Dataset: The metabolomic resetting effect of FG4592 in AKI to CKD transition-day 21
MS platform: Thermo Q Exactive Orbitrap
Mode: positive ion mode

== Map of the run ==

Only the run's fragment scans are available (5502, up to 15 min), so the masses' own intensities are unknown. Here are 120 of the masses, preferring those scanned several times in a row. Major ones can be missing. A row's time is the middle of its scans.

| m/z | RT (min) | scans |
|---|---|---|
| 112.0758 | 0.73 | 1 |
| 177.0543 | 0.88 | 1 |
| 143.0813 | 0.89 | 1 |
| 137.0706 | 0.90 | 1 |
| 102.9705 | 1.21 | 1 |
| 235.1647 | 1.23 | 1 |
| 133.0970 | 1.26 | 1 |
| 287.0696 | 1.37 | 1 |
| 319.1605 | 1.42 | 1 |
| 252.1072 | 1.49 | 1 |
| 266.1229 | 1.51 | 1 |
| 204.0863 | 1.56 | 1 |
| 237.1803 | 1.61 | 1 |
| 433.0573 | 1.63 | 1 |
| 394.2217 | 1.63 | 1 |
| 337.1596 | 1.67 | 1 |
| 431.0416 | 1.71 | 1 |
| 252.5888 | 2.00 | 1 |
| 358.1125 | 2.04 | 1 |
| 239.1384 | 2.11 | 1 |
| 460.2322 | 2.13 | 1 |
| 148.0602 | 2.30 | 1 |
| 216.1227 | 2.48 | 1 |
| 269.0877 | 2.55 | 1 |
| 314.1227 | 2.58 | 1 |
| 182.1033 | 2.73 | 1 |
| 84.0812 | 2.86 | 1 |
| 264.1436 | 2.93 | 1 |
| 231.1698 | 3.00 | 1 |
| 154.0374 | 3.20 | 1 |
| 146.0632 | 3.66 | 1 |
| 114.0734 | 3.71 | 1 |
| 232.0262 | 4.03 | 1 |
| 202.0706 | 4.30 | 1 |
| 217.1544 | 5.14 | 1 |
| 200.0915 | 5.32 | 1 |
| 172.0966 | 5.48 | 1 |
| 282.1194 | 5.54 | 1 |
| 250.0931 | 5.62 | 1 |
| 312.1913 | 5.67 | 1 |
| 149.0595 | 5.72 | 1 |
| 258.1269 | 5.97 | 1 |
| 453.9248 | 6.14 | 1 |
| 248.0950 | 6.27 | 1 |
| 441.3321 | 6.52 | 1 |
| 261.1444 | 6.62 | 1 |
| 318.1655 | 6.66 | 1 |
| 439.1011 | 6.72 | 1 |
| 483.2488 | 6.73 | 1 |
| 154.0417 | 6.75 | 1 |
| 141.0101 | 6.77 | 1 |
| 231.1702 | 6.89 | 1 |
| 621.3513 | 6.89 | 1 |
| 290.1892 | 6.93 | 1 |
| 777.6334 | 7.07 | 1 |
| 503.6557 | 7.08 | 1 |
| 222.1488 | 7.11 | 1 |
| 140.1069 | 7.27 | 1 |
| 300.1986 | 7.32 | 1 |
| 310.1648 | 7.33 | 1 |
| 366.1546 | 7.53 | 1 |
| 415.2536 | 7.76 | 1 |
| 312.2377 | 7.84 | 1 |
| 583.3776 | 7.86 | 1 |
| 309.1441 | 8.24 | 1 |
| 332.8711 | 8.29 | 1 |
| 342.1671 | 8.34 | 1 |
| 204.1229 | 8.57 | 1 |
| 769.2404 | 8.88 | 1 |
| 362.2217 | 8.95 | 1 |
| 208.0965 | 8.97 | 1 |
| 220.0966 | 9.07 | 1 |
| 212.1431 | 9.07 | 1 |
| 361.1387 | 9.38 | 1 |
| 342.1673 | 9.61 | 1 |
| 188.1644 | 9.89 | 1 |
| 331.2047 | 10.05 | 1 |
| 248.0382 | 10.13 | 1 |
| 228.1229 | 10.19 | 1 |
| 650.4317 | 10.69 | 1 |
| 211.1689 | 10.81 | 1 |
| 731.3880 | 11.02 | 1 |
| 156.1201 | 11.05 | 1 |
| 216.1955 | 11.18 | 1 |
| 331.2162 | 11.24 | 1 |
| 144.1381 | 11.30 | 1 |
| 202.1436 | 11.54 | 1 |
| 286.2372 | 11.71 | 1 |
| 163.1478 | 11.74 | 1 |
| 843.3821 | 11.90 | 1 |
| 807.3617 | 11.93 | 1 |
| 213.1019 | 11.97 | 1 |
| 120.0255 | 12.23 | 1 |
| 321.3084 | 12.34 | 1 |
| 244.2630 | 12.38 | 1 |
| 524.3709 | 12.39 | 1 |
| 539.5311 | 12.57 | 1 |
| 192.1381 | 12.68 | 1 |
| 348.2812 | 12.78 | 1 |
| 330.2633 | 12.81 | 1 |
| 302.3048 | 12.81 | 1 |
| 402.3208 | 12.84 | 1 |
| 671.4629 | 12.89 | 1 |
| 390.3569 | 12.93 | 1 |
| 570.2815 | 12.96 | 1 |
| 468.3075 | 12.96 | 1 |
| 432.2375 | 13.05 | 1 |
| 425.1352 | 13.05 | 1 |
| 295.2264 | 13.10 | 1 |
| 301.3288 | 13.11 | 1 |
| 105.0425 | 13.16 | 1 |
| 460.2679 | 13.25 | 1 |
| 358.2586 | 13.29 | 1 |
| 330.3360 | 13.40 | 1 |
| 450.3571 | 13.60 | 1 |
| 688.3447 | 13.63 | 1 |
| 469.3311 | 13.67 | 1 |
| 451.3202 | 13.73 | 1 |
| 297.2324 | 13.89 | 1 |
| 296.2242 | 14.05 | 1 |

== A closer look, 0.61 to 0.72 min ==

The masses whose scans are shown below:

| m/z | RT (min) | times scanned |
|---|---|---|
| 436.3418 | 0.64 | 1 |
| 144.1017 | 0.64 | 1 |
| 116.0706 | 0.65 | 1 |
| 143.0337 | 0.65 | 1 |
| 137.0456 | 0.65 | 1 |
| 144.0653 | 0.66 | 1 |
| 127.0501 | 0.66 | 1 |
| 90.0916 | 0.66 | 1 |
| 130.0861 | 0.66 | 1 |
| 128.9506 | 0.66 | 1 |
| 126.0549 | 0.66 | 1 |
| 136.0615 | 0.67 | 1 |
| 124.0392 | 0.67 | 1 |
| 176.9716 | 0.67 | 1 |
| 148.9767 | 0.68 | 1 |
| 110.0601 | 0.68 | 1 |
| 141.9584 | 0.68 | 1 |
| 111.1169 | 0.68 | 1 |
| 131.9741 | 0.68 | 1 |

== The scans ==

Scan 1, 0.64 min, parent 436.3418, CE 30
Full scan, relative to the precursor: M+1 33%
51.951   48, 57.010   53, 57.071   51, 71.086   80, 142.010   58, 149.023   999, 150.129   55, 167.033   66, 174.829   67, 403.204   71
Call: [M+NH4]+ of C26H42O4; probably Diisononyl phthalate, CC(C)CCCCCCOC(=O)c1ccccc1C(=O)OCCCCCCC(C)C or a near isomer. This scan alone may not settle the call. Confidence 0.75.

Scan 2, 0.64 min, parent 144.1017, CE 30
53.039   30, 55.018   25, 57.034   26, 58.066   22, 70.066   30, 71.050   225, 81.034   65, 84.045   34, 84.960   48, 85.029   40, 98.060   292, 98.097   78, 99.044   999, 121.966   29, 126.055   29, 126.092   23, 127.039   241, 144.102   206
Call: Composition C7H14NO2+; not identified further. Confidence 0.99.

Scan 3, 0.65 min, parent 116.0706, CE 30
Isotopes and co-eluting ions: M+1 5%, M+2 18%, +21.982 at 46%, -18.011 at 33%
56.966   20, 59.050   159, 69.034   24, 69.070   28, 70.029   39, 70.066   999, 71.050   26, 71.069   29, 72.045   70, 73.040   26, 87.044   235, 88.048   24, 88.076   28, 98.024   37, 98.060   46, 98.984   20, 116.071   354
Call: Composition C5H10NO2+; not identified further. Confidence 1.00. Class: Carboxylic acids and derivatives.

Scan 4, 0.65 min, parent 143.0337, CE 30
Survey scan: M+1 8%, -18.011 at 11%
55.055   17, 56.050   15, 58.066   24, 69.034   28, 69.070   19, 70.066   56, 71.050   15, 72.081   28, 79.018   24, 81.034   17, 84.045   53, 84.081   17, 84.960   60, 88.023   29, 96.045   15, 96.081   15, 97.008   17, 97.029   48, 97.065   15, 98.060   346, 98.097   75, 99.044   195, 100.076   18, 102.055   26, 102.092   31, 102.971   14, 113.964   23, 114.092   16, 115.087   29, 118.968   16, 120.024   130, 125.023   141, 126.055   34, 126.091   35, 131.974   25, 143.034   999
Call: Losses from the precursor: H2O to 125.023, CO2 to 99.044, CH2O2 to 97.029. Small ions: 125.023 C6H5O3+, 99.044 C5H7O2+, 97.029 C5H5O2+, 79.018 C5H3O+, 69.034 C4H5O+.

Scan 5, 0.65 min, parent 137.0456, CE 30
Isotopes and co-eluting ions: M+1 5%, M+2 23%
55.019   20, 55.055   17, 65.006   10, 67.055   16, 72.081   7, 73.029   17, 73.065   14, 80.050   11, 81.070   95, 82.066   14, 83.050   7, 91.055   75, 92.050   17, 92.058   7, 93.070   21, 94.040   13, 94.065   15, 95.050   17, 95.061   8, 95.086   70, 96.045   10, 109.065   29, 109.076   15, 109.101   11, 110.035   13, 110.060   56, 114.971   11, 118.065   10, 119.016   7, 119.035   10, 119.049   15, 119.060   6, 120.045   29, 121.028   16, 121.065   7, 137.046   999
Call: Losses from the precursor: H2O to 119.035, HCN to 110.035, HNCO to 94.040. Composition C5H5N4O+; not identified further.

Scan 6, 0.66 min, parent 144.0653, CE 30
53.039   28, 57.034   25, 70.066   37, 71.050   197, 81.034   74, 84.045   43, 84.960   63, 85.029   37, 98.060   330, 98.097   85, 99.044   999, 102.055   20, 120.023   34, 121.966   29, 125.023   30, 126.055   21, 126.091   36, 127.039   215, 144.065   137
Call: Composition C6H10NO3+; not identified further. Confidence 1.00.

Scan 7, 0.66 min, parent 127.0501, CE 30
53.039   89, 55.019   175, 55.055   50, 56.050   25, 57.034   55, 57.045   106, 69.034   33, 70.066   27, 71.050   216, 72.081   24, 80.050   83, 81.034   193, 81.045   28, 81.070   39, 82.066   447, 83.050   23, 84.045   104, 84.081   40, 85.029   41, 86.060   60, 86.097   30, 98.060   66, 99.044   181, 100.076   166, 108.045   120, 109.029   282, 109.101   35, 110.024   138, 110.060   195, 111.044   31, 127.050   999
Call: Losses from the precursor: NH3 to 110.024. Ion C5H7N2O2+, likely [M+H]+ of C5H6N2O2; structure open. The spectrum may be mixed.

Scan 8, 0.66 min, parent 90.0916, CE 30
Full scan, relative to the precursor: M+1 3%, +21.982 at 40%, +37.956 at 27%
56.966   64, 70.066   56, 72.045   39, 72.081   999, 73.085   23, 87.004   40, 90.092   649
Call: Losses from the precursor: H2O to 72.081. Tentatively Dimethylethanolamine, CN(C)CCO or a related isomer (C4H11NO, [M+H]+). Confidence 0.51. Class: Organonitrogen compounds.
Ranked candidates for C4H11NO [M+H]+:
Dimethylethanolamine, CN(C)CCO 48%
other 52%

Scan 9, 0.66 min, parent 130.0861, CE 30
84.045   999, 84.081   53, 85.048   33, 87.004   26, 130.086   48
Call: Composition C6H12NO2+; not identified further. Confidence 1.00.

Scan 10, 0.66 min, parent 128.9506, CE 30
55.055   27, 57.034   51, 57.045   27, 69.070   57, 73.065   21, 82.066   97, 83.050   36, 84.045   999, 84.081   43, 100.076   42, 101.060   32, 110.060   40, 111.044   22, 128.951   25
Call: Ion formula probably C2H3Cl2O2+. This spectrum alone may not be enough to confirm it. Some main peaks are unassigned, so the spectrum may be mixed. The spectrum may be mixed.

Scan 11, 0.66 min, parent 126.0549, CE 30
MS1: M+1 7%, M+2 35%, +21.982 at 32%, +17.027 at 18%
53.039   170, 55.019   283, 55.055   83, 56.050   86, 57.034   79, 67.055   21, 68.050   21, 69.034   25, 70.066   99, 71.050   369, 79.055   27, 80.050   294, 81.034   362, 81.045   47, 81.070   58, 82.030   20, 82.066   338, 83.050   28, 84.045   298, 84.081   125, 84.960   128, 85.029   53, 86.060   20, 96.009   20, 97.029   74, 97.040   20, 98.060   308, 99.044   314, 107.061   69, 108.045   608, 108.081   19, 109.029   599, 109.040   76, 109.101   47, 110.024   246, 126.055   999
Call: Composition C6H8NO2+; not identified further. Confidence 0.99.

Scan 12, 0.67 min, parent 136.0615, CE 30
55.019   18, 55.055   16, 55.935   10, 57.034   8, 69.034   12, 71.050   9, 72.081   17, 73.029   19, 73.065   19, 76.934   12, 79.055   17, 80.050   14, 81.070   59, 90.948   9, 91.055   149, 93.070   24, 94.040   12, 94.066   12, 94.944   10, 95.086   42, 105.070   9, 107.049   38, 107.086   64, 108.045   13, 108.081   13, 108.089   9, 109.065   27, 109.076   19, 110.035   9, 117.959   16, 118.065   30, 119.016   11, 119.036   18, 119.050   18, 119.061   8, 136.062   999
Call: Ion formula probably C5H6N5+. The spectrum may be mixed.

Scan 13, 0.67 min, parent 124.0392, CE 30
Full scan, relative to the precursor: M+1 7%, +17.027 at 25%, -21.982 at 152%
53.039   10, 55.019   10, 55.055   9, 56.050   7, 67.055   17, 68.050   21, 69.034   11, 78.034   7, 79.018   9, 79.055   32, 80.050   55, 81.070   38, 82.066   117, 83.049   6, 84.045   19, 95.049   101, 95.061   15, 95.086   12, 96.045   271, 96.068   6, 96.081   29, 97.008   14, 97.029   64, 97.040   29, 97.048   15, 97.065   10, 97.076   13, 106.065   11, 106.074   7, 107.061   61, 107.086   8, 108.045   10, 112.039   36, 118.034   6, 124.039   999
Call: Composition C6H6NO2+; not identified further. Confidence 1.00.

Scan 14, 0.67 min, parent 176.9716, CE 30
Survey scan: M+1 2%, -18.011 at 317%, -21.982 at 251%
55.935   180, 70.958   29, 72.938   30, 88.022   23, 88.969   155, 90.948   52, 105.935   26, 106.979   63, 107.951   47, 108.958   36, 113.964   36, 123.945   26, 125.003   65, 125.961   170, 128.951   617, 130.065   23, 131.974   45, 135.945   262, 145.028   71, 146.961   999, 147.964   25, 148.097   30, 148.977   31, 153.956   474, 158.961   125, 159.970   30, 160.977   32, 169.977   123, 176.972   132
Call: Reads as inorganic or metal-containing ion. Confidence 0.80.

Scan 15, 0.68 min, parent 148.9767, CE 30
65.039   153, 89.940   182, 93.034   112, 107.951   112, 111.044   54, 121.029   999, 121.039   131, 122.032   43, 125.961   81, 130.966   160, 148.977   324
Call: Reads as inorganic or metal-containing ion. Confidence 0.80. The spectrum may be mixed.

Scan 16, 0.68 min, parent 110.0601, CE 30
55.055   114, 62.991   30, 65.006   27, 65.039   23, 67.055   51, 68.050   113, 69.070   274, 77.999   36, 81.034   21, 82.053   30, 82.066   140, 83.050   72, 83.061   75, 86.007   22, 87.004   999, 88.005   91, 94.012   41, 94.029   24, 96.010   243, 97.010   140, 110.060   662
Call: Ion C6H8NO+, likely [M+H]+ of C6H7NO; structure open. Some main peaks are unassigned, so the spectrum may be mixed. The spectrum may be mixed.

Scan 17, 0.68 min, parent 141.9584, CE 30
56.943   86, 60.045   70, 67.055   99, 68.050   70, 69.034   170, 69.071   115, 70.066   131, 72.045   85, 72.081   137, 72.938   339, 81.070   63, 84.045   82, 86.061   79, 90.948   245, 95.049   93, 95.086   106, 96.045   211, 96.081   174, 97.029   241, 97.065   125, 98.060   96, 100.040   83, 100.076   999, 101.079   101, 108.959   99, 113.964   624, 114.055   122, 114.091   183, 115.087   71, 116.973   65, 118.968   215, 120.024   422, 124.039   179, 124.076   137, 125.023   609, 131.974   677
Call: Losses from the precursor: CO to 113.964. The spectrum may be mixed.

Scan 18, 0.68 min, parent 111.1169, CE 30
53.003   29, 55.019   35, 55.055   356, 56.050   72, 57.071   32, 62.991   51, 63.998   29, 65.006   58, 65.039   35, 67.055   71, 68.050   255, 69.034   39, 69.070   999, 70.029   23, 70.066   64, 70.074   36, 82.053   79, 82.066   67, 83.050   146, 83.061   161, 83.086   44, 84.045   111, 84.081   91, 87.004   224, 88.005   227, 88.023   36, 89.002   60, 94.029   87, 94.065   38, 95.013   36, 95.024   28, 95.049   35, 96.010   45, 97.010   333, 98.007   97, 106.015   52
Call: Losses from the precursor: C3H6 to 69.070, C4H8 to 55.055. Composition C8H15+; not identified further. The spectrum may be mixed.

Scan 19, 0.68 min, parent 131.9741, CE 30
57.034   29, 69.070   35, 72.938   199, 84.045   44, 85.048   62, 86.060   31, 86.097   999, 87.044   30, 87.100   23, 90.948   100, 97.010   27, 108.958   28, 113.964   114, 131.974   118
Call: Reads as iron adduct ion (FeC2H6NO2+). Confidence 0.97. The spectrum may be mixed.

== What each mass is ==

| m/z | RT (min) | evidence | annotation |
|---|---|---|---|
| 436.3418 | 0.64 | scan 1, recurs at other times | likely Diisononyl phthalate or an isomer, C26H42O4 [M+NH4]+, usually a lab contaminant (perhaps background, or a peak's tail) |
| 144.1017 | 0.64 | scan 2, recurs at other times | C7H14NO2+ (perhaps background, or a peak's tail) |
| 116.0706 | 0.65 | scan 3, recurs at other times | C5H10NO2+ (perhaps background, or a peak's tail) |
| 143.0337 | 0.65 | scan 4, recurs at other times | not assigned (perhaps background, or a peak's tail) |
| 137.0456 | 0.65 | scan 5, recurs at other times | probably C5H5N4O+ (perhaps background, or a peak's tail) |
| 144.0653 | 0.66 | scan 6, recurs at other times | C6H10NO3+ (perhaps background, or a peak's tail) |
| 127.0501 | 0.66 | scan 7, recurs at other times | probably C5H6N2O2 [M+H]+ (the spectrum may be mixed) (perhaps background, or a peak's tail) |
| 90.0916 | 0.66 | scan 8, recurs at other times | tentatively Dimethylethanolamine or an isomer, C4H11NO [M+H]+ (perhaps background, or a peak's tail) |
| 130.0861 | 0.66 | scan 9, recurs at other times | C6H12NO2+ (perhaps background, or a peak's tail) |
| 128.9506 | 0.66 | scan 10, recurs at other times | tentatively C2H3Cl2O2+ (the spectrum may be mixed) (perhaps background, or a peak's tail) |
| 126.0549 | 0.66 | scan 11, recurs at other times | C6H8NO2+ (perhaps background, or a peak's tail) |
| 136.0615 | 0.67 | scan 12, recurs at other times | tentatively C5H6N5+ (the spectrum may be mixed) (perhaps background, or a peak's tail) |
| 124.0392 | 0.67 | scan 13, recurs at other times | C6H6NO2+ (perhaps background, or a peak's tail) |
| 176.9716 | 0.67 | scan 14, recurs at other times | probably an inorganic or metal-containing ion (perhaps background, or a peak's tail) |
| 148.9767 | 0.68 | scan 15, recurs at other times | probably an inorganic or metal-containing ion (perhaps background, or a peak's tail) |
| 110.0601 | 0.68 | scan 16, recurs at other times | probably C6H7NO [M+H]+ (the spectrum may be mixed) (perhaps background, or a peak's tail) |
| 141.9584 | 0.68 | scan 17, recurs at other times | not assigned (perhaps background, or a peak's tail) |
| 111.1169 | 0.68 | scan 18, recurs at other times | probably C8H15+ (the spectrum may be mixed) (perhaps background, or a peak's tail) |
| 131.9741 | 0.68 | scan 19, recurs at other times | probably an iron adduct ion (perhaps background, or a peak's tail) |